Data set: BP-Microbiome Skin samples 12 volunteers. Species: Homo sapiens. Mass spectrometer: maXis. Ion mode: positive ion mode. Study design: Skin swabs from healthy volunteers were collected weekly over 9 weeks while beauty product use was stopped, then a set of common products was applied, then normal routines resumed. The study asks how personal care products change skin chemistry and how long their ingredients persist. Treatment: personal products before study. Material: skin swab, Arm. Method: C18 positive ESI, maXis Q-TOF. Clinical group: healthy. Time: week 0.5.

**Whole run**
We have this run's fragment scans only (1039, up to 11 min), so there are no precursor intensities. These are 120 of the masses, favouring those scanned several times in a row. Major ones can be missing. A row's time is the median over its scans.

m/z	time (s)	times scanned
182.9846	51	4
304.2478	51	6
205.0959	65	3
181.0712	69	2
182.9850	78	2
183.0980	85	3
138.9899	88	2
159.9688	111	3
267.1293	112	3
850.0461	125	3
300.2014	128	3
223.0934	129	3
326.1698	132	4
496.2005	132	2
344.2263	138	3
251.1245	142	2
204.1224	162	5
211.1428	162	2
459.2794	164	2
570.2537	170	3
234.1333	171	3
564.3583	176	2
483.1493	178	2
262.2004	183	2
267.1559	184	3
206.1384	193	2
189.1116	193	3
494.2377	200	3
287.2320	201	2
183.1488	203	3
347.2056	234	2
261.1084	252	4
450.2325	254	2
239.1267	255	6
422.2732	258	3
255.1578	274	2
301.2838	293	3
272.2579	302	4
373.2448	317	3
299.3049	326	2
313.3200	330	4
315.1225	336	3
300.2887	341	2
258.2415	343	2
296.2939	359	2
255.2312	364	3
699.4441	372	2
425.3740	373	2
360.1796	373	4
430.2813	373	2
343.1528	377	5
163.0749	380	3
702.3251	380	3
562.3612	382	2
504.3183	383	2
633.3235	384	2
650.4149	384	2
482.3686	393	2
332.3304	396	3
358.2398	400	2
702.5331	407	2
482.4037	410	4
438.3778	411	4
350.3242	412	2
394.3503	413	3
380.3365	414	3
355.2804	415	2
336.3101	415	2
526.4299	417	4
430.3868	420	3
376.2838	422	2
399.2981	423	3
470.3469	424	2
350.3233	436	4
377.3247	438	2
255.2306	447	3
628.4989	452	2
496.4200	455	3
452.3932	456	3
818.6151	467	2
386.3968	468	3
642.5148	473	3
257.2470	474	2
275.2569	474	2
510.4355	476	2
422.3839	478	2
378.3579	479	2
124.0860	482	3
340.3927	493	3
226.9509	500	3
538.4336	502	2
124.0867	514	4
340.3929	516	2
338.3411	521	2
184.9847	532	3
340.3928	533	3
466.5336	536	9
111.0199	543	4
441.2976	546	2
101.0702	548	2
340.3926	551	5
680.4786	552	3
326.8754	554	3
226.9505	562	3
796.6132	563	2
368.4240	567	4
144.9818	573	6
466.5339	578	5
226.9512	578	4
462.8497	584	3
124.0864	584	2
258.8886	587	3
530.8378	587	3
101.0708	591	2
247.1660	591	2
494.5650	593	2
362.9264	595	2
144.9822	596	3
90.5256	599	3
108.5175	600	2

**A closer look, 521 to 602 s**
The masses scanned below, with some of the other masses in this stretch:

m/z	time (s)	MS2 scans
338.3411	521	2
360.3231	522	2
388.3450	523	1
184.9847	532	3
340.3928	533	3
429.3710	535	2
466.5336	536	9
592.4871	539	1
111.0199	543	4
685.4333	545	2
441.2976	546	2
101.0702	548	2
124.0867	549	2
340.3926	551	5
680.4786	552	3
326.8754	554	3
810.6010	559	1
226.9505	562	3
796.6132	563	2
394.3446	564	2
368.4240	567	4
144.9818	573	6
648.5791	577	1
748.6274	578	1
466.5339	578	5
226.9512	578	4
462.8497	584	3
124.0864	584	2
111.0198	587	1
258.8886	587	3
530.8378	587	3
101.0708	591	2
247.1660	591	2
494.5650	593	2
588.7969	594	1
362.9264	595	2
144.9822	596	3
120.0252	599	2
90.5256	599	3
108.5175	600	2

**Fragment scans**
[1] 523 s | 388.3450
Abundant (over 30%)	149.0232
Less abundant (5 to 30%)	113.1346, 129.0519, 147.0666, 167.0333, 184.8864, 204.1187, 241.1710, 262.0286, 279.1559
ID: Composition C22H46NO4+; not identified further. This scan alone may not settle the call. Some main peaks are unassigned, so the spectrum may be mixed.

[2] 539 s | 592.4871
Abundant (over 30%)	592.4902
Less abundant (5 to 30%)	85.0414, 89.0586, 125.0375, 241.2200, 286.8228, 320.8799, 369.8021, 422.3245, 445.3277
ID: Ion formula probably C34H67NNaO5+. Another ion of the same compound would help confirm this. Some main peaks are unassigned, so the spectrum may be mixed.

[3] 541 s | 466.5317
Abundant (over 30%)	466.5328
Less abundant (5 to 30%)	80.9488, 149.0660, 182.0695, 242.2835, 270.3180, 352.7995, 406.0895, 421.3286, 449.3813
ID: Ion formula probably C32H68N+. This scan alone may not settle the call. Some main peaks are unassigned, so the spectrum may be mixed.

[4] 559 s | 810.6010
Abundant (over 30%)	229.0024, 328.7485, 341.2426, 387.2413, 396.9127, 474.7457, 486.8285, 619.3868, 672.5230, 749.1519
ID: Ion formula probably C46H85NO8P+. Some main peaks are unassigned, so the spectrum may be mixed.

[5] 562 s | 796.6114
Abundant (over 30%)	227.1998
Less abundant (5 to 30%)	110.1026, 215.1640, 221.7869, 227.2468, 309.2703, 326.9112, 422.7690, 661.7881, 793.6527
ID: Ion formula probably C42H86NO12+. The call may need more than this one scan. Some main peaks are unassigned, so the spectrum may be mixed.

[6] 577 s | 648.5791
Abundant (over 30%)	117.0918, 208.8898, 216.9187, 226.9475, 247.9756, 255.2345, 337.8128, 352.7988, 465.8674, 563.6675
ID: Fragments with one fitting formula: 117.0918 C6H13O2+.

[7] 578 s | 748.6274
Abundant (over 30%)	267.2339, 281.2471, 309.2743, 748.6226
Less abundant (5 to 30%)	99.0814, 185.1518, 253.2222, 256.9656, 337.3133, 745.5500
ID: Fragments with one fitting formula: 99.0814 C6H11O+.

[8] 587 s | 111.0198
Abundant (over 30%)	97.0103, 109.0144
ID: Ion formula probably C2H8O3P+. This scan alone may not settle the call.

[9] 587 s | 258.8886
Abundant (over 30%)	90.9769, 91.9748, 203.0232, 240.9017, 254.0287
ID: Ion formula probably C7H3Cl4O2+. This scan alone may not settle the call. Some main peaks are unassigned, so the spectrum may be mixed.

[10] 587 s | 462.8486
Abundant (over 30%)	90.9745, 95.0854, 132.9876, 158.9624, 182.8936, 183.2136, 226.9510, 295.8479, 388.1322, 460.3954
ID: Fragments with one fitting formula: 95.0854 C7H11+.

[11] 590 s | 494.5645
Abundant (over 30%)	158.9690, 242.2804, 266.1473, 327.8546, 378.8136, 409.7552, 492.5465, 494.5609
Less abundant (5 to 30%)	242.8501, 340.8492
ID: Ion formula probably C34H72N+. This scan alone may not settle the call. Some main peaks are unassigned, so the spectrum may be mixed.

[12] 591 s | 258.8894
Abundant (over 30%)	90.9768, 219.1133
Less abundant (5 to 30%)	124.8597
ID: Ion formula probably C7H3Cl4O2+. This scan alone may not settle the call. Some main peaks are unassigned, so the spectrum may be mixed.

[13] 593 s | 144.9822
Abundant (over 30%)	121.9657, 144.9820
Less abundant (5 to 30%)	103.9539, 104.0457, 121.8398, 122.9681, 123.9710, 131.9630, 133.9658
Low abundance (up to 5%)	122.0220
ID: Reads as inorganic or metal-containing ion. (p = 0.80)

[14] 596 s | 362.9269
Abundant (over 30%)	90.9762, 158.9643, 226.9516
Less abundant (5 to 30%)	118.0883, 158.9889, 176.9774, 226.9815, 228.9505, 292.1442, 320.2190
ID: Reads as salt cluster ion. (p = 0.80)

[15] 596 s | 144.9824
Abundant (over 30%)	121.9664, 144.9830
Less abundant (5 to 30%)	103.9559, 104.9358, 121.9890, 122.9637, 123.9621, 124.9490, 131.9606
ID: Reads as inorganic or metal-containing ion. (p = 0.80)

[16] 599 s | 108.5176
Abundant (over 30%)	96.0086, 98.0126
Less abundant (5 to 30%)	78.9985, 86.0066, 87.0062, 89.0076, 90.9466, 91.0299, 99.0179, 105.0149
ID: Not annotated.

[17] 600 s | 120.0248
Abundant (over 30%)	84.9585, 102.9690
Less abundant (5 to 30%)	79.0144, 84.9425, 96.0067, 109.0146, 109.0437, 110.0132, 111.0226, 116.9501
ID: Reads as inorganic or metal-containing ion. This scan alone may not settle the call. (p = 0.76)

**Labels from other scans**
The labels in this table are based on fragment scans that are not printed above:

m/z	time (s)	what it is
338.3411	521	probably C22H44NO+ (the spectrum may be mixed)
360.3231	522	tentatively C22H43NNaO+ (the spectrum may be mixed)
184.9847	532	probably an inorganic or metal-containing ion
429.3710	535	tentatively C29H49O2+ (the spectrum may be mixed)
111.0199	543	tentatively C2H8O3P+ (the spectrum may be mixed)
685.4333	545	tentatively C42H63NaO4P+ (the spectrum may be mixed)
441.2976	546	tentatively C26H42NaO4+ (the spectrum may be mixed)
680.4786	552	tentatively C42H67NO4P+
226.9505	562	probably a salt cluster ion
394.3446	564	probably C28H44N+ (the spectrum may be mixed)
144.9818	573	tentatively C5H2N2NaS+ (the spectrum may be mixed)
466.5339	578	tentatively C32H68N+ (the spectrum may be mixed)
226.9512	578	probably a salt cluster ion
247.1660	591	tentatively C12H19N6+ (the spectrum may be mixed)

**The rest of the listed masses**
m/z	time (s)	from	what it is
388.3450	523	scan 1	probably C22H46NO4+ (the spectrum may be mixed)
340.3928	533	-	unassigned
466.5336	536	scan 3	tentatively C32H68N+ (the spectrum may be mixed)
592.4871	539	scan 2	tentatively C34H67NNaO5+ (the spectrum may be mixed)
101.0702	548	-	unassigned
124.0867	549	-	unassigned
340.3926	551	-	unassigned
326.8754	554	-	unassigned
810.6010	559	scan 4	tentatively C46H85NO8P+ (the spectrum may be mixed)
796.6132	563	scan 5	tentatively C42H86NO12+ (the spectrum may be mixed)
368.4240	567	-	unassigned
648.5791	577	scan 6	unassigned
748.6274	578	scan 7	unassigned
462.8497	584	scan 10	unassigned
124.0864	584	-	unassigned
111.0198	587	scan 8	tentatively C2H8O3P+
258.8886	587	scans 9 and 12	tentatively C7H3Cl4O2+ (the spectrum may be mixed)
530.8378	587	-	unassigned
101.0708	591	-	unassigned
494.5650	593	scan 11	tentatively C34H72N+ (the spectrum may be mixed)
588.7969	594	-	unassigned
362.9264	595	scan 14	probably a salt cluster ion
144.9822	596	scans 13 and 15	probably an inorganic or metal-containing ion
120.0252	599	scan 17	probably an inorganic or metal-containing ion
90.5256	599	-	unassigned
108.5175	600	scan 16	unassigned